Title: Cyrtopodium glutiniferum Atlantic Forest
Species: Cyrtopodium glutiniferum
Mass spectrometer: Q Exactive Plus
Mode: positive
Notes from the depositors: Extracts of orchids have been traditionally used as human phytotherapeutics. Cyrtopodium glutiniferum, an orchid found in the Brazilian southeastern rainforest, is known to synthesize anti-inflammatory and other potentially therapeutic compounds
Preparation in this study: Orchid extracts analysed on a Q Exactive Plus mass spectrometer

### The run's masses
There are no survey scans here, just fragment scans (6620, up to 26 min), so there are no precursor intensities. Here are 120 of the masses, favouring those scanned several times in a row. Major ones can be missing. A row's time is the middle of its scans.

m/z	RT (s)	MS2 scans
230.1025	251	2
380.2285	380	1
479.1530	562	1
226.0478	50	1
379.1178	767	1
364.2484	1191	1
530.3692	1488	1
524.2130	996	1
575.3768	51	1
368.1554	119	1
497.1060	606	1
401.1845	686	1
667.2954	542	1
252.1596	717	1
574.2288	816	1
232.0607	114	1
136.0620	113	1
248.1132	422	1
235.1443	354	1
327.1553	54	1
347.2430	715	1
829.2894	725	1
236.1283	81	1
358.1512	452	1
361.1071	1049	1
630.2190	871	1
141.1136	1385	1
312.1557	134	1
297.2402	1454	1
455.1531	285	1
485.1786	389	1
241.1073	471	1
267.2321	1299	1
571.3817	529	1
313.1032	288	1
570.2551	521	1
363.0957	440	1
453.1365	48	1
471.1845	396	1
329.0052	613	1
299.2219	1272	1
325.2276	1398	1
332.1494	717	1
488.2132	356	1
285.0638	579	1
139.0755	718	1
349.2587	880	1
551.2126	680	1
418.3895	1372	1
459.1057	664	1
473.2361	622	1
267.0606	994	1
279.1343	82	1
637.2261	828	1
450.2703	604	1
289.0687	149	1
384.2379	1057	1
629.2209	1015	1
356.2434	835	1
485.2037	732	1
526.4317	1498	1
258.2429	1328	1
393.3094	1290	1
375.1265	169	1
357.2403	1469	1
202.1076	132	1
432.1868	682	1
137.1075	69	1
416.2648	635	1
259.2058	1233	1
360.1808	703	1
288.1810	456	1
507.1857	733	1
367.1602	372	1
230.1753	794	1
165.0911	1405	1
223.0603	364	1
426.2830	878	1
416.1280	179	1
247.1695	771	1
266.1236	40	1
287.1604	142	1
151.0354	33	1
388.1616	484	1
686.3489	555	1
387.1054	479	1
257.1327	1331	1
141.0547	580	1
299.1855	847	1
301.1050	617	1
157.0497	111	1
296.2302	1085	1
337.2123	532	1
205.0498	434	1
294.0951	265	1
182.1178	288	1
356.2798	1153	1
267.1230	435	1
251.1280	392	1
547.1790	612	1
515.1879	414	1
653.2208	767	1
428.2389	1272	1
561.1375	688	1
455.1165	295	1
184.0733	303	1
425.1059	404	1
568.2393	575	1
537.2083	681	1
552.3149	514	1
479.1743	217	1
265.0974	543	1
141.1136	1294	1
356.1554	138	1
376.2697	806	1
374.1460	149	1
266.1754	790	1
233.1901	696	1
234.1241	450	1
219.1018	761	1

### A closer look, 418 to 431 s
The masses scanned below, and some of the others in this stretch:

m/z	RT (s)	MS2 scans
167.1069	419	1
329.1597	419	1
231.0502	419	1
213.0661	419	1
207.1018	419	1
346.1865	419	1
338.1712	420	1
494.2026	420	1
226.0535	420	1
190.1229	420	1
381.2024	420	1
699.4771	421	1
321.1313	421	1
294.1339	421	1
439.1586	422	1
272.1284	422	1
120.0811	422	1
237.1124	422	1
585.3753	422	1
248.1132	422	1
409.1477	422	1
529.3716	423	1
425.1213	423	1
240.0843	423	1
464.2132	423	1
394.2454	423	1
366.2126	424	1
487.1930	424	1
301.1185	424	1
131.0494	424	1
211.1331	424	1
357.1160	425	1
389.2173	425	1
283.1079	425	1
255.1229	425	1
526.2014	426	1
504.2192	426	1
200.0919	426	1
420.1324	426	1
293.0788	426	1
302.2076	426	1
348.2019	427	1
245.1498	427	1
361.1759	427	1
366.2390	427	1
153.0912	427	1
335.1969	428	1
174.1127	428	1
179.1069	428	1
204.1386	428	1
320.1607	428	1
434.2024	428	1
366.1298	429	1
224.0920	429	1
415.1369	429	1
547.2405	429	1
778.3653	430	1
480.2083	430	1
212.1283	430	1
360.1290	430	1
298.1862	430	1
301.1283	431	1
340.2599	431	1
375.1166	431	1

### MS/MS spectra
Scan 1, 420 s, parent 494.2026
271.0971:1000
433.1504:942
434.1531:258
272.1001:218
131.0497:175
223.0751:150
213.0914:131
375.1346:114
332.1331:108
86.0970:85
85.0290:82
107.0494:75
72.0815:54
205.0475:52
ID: Low-mass fragments fit 107.0494 C7H7O+, 86.0970 C5H12N+, 85.0290 C4H5O2+, 72.0815 C4H10N+. No formula scored well. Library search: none.

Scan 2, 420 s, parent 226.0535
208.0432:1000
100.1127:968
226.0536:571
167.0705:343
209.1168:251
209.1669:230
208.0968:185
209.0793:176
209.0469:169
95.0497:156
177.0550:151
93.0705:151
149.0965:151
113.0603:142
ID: Neutral losses: H2O to 208.0432. Low-mass fragments fit 113.0603 C6H9O2+, 95.0497 C6H7O+, 93.0705 C7H9+. No formula scored well. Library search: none.

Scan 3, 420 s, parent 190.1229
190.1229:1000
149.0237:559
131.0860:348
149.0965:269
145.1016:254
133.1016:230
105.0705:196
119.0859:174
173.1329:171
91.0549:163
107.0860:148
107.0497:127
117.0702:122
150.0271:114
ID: Best ion formula, uncertain: C12H16NO+. Estimated probability 0.79.
Peak formulas, by exact mass:
- 91.0549 C7H7+ (C5H9NO lost)
- 105.0705 C8H9+ (C4H7NO lost)
- 107.0497 C7H7O+ (C5H9N lost)
- 107.0860 C8H11+ (C4H5NO lost)
- 117.0702 C9H9+ (C3H7NO lost)
- 119.0859 C9H11+ (C3H5NO lost)
- 131.0860 C10H11+ (C2H5NO lost)
- 133.1016 C10H13+ (C2H3NO lost)
- 145.1016 C11H13+ (CH3NO lost)
- 149.0965 C10H13O+ (C2H3N lost)
- 190.1229 C12H16NO+ (precursor)

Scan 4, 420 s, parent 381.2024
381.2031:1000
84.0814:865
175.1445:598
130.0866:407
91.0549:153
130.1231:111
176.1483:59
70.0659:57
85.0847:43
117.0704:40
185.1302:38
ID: Candidate ion formulas, none certain: C19H29N2O6+ 0.56. Top candidate: [M+H]+ of C19H28N2O6. Assuming C19H29N2O6+: assigned ions: 175.1445 C8H19N2O2+, 130.1231 C7H16NO+, 130.0866 C6H12NO2+, 117.0704 C9H9+, 91.0549 C7H7+, 84.0814 C5H10N+, 70.0659 C4H8N+. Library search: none.

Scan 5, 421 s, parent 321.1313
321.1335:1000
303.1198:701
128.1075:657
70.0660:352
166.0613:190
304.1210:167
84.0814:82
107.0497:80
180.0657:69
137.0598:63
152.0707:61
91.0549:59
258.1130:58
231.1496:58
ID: Low-mass fragments fit 166.0613 C7H8N3O2+, 128.1075 C7H14NO+, 107.0497 C7H7O+, 91.0549 C7H7+, 84.0814 C5H10N+. No formula scored well. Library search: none.

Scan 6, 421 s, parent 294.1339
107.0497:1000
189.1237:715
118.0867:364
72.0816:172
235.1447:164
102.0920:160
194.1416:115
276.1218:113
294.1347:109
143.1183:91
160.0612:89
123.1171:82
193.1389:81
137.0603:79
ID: Likely formula C15H19NO5 ([M+H]+, ion C15H20NO5+). Estimated probability 0.82.
Peak formulas, by exact mass:
- 72.0816 C4H10N+
- 102.0920 C5H12NO+
- 107.0497 C7H7O+
- 118.0867 C5H12NO2+
- 123.1171 C9H15+
- 137.0603 C8H9O2+
- 160.0612 C6H10NO4+
- 294.1347 C15H20NO5+ (precursor)

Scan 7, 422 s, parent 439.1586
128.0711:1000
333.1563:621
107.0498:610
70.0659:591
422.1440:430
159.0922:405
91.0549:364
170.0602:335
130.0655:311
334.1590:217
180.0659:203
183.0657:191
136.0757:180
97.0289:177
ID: Low-mass fragments fit 159.0922 C10H11N2+, 130.0655 C9H8N+, 128.0711 C6H10NO2+, 107.0498 C7H7O+, 97.0289 C5H5O2+, 91.0549 C7H7+. No formula scored well. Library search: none.

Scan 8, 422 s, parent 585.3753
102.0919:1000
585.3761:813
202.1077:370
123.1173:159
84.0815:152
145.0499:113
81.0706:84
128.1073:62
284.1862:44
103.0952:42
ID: Best ion formula, uncertain: C30H53N2O9+. Estimated probability 0.69.
Structure candidates for C30H52N2O9 [M+H]+, most likely first:
- CC1(C)CC(OC(=O)CCC(=O)OC2CC(C)(C)N(CCOC(=O)CCC(=O)O)C(C)(C)C2)CC(C)(C)N1CCO (in silico), p=10%
- not listed, p=90%
Peak formulas, by exact mass:
- 81.0706 C6H9+
- 84.0815 C5H10N+
- 102.0919 C5H12NO+
- 123.1173 C9H15+
- 128.1073 C7H14NO+
- 145.0499 C6H9O4+
- 202.1077 C9H16NO4+
- 284.1862 C15H26NO4+
- 585.3761 C30H53N2O9+ (precursor)

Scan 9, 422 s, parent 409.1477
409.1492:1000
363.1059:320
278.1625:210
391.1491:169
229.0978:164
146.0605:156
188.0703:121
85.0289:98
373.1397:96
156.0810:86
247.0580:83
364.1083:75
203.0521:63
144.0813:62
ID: Neutral losses: C2H6O to 363.1059. Low-mass fragments fit 156.0810 C11H10N+, 144.0813 C10H10N+, 85.0289 C4H5O2+. No formula scored well. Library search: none.

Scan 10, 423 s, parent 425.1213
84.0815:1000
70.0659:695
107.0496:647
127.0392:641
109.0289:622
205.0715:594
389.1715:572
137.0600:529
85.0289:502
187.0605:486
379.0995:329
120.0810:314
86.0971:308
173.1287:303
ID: Low-mass fragments fit 173.1287 C8H17N2O2+, 127.0392 C6H7O3+, 120.0810 C8H10N+, 109.0289 C6H5O2+, 107.0496 C7H7O+, 86.0971 C5H12N+, 85.0289 C4H5O2+, 84.0815 C5H10N+. No formula scored well. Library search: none.

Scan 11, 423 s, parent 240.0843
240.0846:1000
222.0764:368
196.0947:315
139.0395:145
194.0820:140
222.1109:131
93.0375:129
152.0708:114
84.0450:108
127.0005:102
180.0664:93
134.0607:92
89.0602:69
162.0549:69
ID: Best ion formula, uncertain: C9H15NNaO5+. This ion alone may not settle the call. Estimated probability 0.86.
Peak formulas, by exact mass:
- 84.0450 C4H6NO+
- 89.0602 C4H9O2+
- 127.0005 C3H4NaO4+
- 134.0607 C8H8NO+
- 139.0395 C7H7O3+
- 152.0708 C8H10NO2+
- 162.0549 C9H8NO2+
- 180.0664 C9H10NO3+
- 196.0947 C8H15NNaO3+ (CO2 lost)
- 240.0846 C9H15NNaO5+ (precursor)

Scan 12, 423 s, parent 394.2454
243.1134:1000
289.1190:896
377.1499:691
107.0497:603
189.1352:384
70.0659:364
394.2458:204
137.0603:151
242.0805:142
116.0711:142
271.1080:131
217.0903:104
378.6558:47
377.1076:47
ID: Low-mass fragments fit 137.0603 C8H9O2+, 116.0711 C5H10NO2+, 107.0497 C7H7O+, 70.0659 C4H8N+. No formula scored well. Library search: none.

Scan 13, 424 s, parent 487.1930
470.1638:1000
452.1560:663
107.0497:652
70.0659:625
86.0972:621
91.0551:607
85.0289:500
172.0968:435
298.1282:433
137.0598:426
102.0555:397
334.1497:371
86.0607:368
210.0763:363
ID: Best ion formula, uncertain: C21H31N2O11+. This ion alone may not settle the call. Estimated probability 0.86.
Peak formulas, by exact mass:
- 70.0659 C4H8N+
- 85.0289 C4H5O2+
- 86.0607 C4H8NO+
- 86.0972 C5H12N+
- 91.0551 C7H7+
- 102.0555 C4H8NO2+
- 107.0497 C7H7O+
- 137.0598 C8H9O2+
- 172.0968 C8H14NO3+
- 210.0763 C10H12NO4+
- 452.1560 C21H26NO10+ (H2O + NH3 lost)

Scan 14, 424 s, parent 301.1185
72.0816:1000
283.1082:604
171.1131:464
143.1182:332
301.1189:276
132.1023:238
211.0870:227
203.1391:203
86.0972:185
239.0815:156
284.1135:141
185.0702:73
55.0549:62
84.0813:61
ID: [M+H]+ of C16H16N2O4; a weak lead is 3,4,5-trihydroxy-1-(9H-pyrido[3,4-b]indol-1-yl)pentan-1-one, O=C(CC(O)C(O)CO)c1nccc2c1[nH]c1ccccc12 or something close to it. Estimated probability 0.51.
Structure candidates for C16H16N2O4 [M+H]+, most likely first:
- 3,4,5-trihydroxy-1-(9H-pyrido[3,4-b]indol-1-yl)pentan-1-one, O=C(CC(O)C(O)CO)c1nccc2c1[nH]c1ccccc12, p=29%
- not listed, p=71%
Peak formulas, by exact mass:
- 55.0549 C4H7+
- 72.0816 C4H10N+
- 84.0813 C5H10N+
- 211.0870 C13H11N2O+ (C3H6O3 lost)
- 283.1082 C16H15N2O3+ (H2O lost)
- 301.1189 C16H17N2O4+ (precursor)

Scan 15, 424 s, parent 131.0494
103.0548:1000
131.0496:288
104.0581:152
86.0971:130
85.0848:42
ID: Neutral losses: CO to 103.0548. Low-mass fragments fit 103.0548 C8H7+. No formula scored well. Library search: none.

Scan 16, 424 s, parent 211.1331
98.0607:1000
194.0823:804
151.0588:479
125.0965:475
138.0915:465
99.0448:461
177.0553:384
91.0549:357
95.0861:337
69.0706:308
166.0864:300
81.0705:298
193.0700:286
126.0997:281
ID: Ion formula C12H19O3+; adduct and structure open. Estimated probability 0.96.
Structure candidates for C12H18O3 [M+H]+, most likely first:
- Jasmonic acid, CCC=CCC1C(=O)CCC1CC(=O)O, p=9%
- 4,7,7-trimethyl-3,4,4a,6,8,8a-hexahydrochromene-2,5-dione, CC1CC(=O)OC2CC(C)(C)CC(=O)C12, p=5%
- Hexamethylcyclohexane-1,3,5-trione, CC1(C)C(=O)C(C)(C)C(=O)C(C)(C)C1=O, p=3%
- not listed, p=83%
Peak formulas, by exact mass:
- 69.0706 C5H9+
- 81.0705 C6H9+
- 91.0549 C7H7+
- 95.0861 C7H11+
- 99.0448 C5H7O2+
- 125.0965 C8H13O+ (C4H6O2 lost)

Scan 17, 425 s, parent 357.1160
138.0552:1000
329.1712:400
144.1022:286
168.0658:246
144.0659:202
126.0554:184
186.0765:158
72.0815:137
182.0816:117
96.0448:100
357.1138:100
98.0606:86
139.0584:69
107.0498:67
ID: Best ion formula, uncertain: C14H22NaO9+. This ion alone may not settle the call. Some main peaks are unassigned, so the spectrum may be mixed.

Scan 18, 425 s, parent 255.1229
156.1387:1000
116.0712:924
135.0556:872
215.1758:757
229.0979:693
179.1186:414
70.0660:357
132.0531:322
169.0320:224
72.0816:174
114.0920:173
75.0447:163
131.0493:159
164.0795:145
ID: Low-mass fragments fit 116.0712 C5H10NO2+, 114.0920 C6H12NO+, 75.0447 C3H7O2+. No formula scored well. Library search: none.

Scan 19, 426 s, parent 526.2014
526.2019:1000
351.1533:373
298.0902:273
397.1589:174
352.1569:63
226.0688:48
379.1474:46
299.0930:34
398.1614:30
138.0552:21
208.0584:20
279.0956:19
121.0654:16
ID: Best ion formula, uncertain: C21H33N3NaO11+. Estimated probability 0.53.
Peak formulas, by exact mass:
- 121.0654 C8H9O+
- 138.0552 C7H8NO2+
- 208.0584 C8H11NNaO4+
- 279.0956 C11H16N2NaO5+
- 351.1533 C15H24N2NaO6+
- 397.1589 C16H26N2NaO8+
- 526.2019 C21H33N3NaO11+ (precursor)

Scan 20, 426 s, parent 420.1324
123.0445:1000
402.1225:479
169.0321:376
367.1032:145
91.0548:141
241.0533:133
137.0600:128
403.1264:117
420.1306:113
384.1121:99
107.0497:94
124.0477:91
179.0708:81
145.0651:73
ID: Neutral losses: H2O to 402.1225. Candidate ion formulas, none certain: C17H26NO9S+ 0.53. Assuming C17H26NO9S+: fragments: 402.1225 C17H24NO8S+, 384.1121 C17H22NO7S+, 241.0533 C11H13O4S+, 179.0708 C10H11O3+, 169.0321 C8H9O2S+, 145.0651 C10H9O+, 137.0600 C8H9O2+, 123.0445 C7H7O2+, 107.0497 C7H7O+, 91.0548 C7H7+. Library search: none.

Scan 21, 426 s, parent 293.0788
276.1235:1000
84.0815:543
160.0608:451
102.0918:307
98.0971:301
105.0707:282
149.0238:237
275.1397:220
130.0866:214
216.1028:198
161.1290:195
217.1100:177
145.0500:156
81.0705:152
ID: Low-mass fragments fit 160.0608 C6H10NO4+, 145.0500 C6H9O4+, 130.0866 C6H12NO2+, 105.0707 C8H9+, 102.0918 C5H12NO+, 84.0815 C5H10N+, 81.0705 C6H9+. No formula scored well. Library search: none.

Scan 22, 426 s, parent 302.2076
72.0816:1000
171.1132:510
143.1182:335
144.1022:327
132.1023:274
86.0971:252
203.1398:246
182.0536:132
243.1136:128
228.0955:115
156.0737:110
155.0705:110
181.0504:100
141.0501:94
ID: Best ion formula, uncertain: C14H28N3O4+. Estimated probability 0.58.
Structure candidates for C14H27N3O4 [M+H]+, most likely first:
- Val-Ala-Ile, CCC(C)C(NC(=O)C(C)NC(=O)C(N)C(C)C)C(=O)O, p=19%
- Ala-Val-Leu, CC(C)CC(NC(=O)C(NC(=O)C(C)N)C(C)C)C(=O)O, p=8%
- Val-Ala-Leu, CC(C)CC(NC(=O)C(C)NC(=O)C(N)C(C)C)C(=O)O, p=7%
- Ala-Val-Ile, CCC(C)C(NC(=O)C(NC(=O)C(C)N)C(C)C)C(=O)O, p=4%
- Gly-Ile-Ile, CCC(C)C(NC(=O)C(NC(=O)CN)C(C)CC)C(=O)O, p=4%
- not listed, p=58%
Peak formulas, by exact mass:
- 72.0816 C4H10N+
- 86.0971 C5H12N+
- 132.1023 C6H14NO2+
- 143.1182 C7H15N2O+
- 144.1022 C7H14NO2+
- 155.0705 C8H11O3+
- 171.1132 C8H15N2O2+
- 203.1398 C9H19N2O3+ (C5H9NO lost)

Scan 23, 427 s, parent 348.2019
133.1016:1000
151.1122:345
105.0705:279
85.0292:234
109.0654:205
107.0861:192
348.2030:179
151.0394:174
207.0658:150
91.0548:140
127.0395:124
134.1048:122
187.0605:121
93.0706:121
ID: Likely formula C16H26O7 ([M+NH4]+, ion C16H30NO7+). Estimated probability 0.99. Class: Prenol lipids.
Peak formulas, by exact mass:
- 85.0292 C4H5O2+
- 91.0548 C7H7+
- 93.0706 C7H9+
- 105.0705 C8H9+
- 107.0861 C8H11+
- 109.0654 C7H9O+
- 127.0395 C6H7O3+
- 133.1016 C10H13+
- 151.0394 C8H7O3+
- 151.1122 C10H15O+
- 187.0605 C8H11O5+
- 348.2030 C16H30NO7+ (precursor)

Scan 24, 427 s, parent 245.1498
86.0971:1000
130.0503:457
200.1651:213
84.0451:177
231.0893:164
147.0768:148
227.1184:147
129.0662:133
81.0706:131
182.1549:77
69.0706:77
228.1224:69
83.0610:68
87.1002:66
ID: Likely hexanoylglutamine, CCCCCC(=O)NC(CCC(N)=O)C(=O)O or a close isomer (C11H20N2O4, [M+H]+). Estimated probability 0.82. Class: Carboxylic acids and derivatives.
Peak formulas, by exact mass:
- 69.0706 C5H9+
- 81.0706 C6H9+
- 83.0610 C4H7N2+
- 84.0451 C4H6NO+
- 86.0971 C5H12N+
- 129.0662 C5H9N2O2+
- 130.0503 C5H8NO3+
- 147.0768 C5H11N2O3+ (C6H10O lost)

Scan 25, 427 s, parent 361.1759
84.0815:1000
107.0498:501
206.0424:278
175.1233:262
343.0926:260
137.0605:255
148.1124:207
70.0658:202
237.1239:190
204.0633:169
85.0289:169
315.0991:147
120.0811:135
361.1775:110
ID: Best ion formula, uncertain: C19H25N2O5+. This ion alone may not settle the call. Estimated probability 0.79.
Peak formulas, by exact mass:
- 70.0658 C4H8N+
- 84.0815 C5H10N+
- 85.0289 C4H5O2+
- 107.0498 C7H7O+
- 120.0811 C8H10N+
- 137.0605 C8H9O2+
- 148.1124 C10H14N+
- 175.1233 C11H15N2+
- 237.1239 C12H17N2O3+
- 361.1775 C19H25N2O5+ (precursor)

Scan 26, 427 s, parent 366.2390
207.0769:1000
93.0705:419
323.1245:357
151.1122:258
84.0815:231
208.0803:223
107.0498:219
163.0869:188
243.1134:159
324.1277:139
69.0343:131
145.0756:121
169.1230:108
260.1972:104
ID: Best ion formula, uncertain: C19H32N3O4+. A better scan would help confirm this. Estimated probability 0.70.
Peak formulas, by exact mass:
- 69.0343 C4H5O+
- 84.0815 C5H10N+
- 93.0705 C7H9+
- 107.0498 C7H7O+
- 151.1122 C10H15O+
- 163.0869 C9H11N2O+
- 169.1230 C10H17O2+
- 207.0769 C10H11N2O3+
- 260.1972 C12H26N3O3+

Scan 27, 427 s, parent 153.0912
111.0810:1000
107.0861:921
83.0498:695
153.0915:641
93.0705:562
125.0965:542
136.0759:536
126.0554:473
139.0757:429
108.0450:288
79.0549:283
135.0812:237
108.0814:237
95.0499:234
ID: Ion formula C9H13O2+; adduct and structure open. Estimated probability 1.00.
Structure candidates for C9H12O2 [M+H]+, most likely first:
- 2-Propenyl 2,4-hexadienoate, C=CCOC(=O)C=CC=CC, p=8%
- [(2Z,4Z)-hepta-2,4,6-trienyl] acetate, C=CC=CC=CCOC(C)=O, p=3%
- not listed, p=89%
Peak formulas, by exact mass:
- 79.0549 C6H7+ (C3H6O2 lost)
- 83.0498 C5H7O+ (C4H6O lost)
- 93.0705 C7H9+ (C2H4O2 lost)
- 95.0499 C6H7O+ (C3H6O lost)
- 107.0861 C8H11+ (CH2O2 lost)
- 111.0810 C7H11O+ (C2H2O lost)
- 125.0965 C8H13O+ (CO lost)
- 135.0812 C9H11O+ (H2O lost)
- 139.0757 C8H11O2+ (CH2 lost)
- 153.0915 C9H13O2+ (precursor)

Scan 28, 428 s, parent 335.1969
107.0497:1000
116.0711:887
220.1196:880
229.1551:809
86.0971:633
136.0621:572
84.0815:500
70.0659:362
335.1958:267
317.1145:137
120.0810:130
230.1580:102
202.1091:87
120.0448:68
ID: Likely formula C18H26N2O4 ([M+H]+, ion C18H27N2O4+). Estimated probability 0.94. Class: Carboxylic acids and derivatives.
Peak formulas, by exact mass:
- 70.0659 C4H8N+
- 84.0815 C5H10N+
- 86.0971 C5H12N+
- 107.0497 C7H7O+
- 116.0711 C5H10NO2+
- 120.0448 C7H6NO+
- 120.0810 C8H10N+
- 202.1091 C9H16NO4+
- 229.1551 C11H21N2O3+
- 335.1958 C18H27N2O4+ (precursor)

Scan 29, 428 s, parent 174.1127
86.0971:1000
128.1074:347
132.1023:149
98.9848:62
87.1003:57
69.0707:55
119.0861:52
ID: [M+H]+, C8H15NO3, CC(=O)NC(CC(C)C)C(=O)O, N-acetyl-l-leucine [level 2] Alternative with the same formula: N-Acetyl-D-allo-isoleucine (CCC(C)C(N=C(C)O)C(=O)O).
Peak formulas, by exact mass:
- 86.0971 C5H12N+ (C3H4O3 lost)
- 128.1074 C7H14NO+ (CH2O2 lost)
- 132.1023 C6H14NO2+ (C2H2O lost)

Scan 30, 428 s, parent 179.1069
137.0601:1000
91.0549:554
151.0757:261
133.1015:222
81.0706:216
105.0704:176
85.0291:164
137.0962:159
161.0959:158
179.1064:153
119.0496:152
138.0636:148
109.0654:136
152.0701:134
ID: Ion formula C11H15O2+; adduct and structure open. Estimated probability 1.00.
Peak formulas, by exact mass:
- 81.0706 C6H9+ (C5H6O2 lost)
- 85.0291 C4H5O2+ (C7H10 lost)
- 91.0549 C7H7+ (C4H8O2 lost)
- 105.0704 C8H9+ (C3H6O2 lost)
- 109.0654 C7H9O+ (C4H6O lost)
- 119.0496 C8H7O+ (C3H8O lost)
- 133.1015 C10H13+ (CH2O2 lost)
- 137.0601 C8H9O2+ (C3H6 lost)
- 137.0962 C9H13O+ (C2H2O lost)
- 151.0757 C9H11O2+ (C2H4 lost)
- 161.0959 C11H13O+ (H2O lost)
- 179.1064 C11H15O2+ (precursor)

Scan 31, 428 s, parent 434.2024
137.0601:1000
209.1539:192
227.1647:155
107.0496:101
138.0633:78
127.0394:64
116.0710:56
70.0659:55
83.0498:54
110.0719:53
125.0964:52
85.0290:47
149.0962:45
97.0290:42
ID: Likely formula C19H28O10 ([M+NH4]+, ion C19H32NO10+). Estimated probability 0.94.
Peak formulas, by exact mass:
- 83.0498 C5H7O+
- 85.0290 C4H5O2+
- 97.0290 C5H5O2+
- 107.0496 C7H7O+
- 125.0964 C8H13O+
- 127.0394 C6H7O3+
- 137.0601 C8H9O2+
- 149.0962 C10H13O+
- 209.1539 C13H21O2+
- 227.1647 C13H23O3+

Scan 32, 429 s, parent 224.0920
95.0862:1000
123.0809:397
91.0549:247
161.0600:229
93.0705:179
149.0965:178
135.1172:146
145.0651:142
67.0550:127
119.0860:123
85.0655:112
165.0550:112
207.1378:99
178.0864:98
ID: Ion formula C11H14NO4+; adduct and structure open. Estimated probability 0.99.
Peak formulas, by exact mass:
- 67.0550 C5H7+
- 85.0655 C5H9O+
- 91.0549 C7H7+
- 93.0705 C7H9+
- 95.0862 C7H11+
- 119.0860 C9H11+
- 123.0809 C8H11O+
- 145.0651 C10H9O+ (CH5NO3 lost)
- 149.0965 C10H13O+ (CHNO3 lost)
- 161.0600 C10H9O2+ (CH5NO2 lost)
- 165.0550 C9H9O3+ (C2H5NO lost)
- 178.0864 C10H12NO2+ (CH2O2 lost)

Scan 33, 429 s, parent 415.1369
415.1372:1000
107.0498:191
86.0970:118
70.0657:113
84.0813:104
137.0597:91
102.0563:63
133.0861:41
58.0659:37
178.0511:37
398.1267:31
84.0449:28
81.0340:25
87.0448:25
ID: Low-mass fragments fit 133.0861 C6H13O3+, 107.0498 C7H7O+, 87.0448 C4H7O2+, 86.0970 C5H12N+, 84.0813 C5H10N+, 84.0449 C4H6NO+, 81.0340 C5H5O+, 70.0657 C4H8N+. No formula scored well. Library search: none.

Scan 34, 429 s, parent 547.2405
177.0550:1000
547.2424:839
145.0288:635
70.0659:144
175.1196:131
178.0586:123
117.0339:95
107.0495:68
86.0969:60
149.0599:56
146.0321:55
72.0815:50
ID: Low-mass fragments fit 107.0495 C7H7O+, 86.0969 C5H12N+. Candidate ion formulas, none certain: C26H35N4O9+ 0.11. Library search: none.

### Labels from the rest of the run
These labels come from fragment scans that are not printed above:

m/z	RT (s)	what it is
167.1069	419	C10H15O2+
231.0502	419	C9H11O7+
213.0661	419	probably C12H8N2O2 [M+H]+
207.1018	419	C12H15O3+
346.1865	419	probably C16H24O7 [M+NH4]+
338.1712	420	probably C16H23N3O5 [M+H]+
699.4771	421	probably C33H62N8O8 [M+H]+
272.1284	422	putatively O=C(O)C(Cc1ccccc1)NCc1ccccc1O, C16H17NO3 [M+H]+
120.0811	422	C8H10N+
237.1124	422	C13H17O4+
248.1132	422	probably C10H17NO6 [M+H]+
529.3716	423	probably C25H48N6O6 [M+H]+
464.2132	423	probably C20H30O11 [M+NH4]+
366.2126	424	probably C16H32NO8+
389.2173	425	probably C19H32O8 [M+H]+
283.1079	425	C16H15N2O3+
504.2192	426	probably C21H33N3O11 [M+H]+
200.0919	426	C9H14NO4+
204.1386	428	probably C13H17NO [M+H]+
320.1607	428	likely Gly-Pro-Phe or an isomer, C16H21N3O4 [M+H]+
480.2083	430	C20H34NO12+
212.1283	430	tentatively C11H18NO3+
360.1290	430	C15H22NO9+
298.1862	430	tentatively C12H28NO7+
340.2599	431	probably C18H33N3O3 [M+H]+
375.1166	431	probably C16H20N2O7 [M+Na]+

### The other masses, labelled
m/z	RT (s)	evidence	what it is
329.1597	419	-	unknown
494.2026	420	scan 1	unknown
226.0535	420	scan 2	unknown
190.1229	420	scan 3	tentatively C12H16NO+
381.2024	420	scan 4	unknown
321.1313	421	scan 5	unknown
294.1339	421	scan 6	probably C15H19NO5 [M+H]+
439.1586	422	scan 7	unknown
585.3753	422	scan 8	tentatively C30H53N2O9+
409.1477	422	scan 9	unknown
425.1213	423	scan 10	unknown
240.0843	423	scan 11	tentatively C9H15NNaO5+
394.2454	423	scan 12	unknown
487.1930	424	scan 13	tentatively C21H31N2O11+
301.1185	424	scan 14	tentatively 3,4,5-trihydroxy-1-(9H-pyrido[3,4-b]indol-1-yl)pentan-1-one or an isomer, C16H16N2O4 [M+H]+
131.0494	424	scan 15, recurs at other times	unknown (perhaps background, or a peak's tail)
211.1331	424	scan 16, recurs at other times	C12H19O3+ (perhaps background, or a peak's tail)
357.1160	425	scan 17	tentatively C14H22NaO9+ (the spectrum may be mixed)
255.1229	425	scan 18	unknown
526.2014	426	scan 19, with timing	probably [M+Na]+ of the molecule that gives 504.2192 (C21H33N3O11)
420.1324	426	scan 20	unknown
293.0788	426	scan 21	unknown
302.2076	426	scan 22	tentatively C14H28N3O4+
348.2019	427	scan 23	probably C16H26O7 [M+NH4]+
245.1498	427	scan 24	likely hexanoylglutamine or an isomer, C11H20N2O4 [M+H]+
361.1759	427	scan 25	tentatively C19H25N2O5+
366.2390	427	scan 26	tentatively C19H32N3O4+
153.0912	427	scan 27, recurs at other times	C9H13O2+ (perhaps background, or a peak's tail)
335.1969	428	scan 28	probably C18H26N2O4 [M+H]+
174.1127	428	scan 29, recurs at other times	putatively N-acetyl-l-leucine or an isomer, C8H15NO3 [M+H]+ (perhaps background, or a peak's tail)
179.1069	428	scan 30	C11H15O2+
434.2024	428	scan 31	probably C19H28O10 [M+NH4]+
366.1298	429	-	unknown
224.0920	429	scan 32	C11H14NO4+
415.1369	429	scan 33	unknown
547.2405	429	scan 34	unknown
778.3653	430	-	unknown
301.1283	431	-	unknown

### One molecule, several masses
- At 426 s, 2 masses probably come from one molecule, C21H33N3O11: 504.2192 [M+H]+ and 526.2014 [M+Na]+.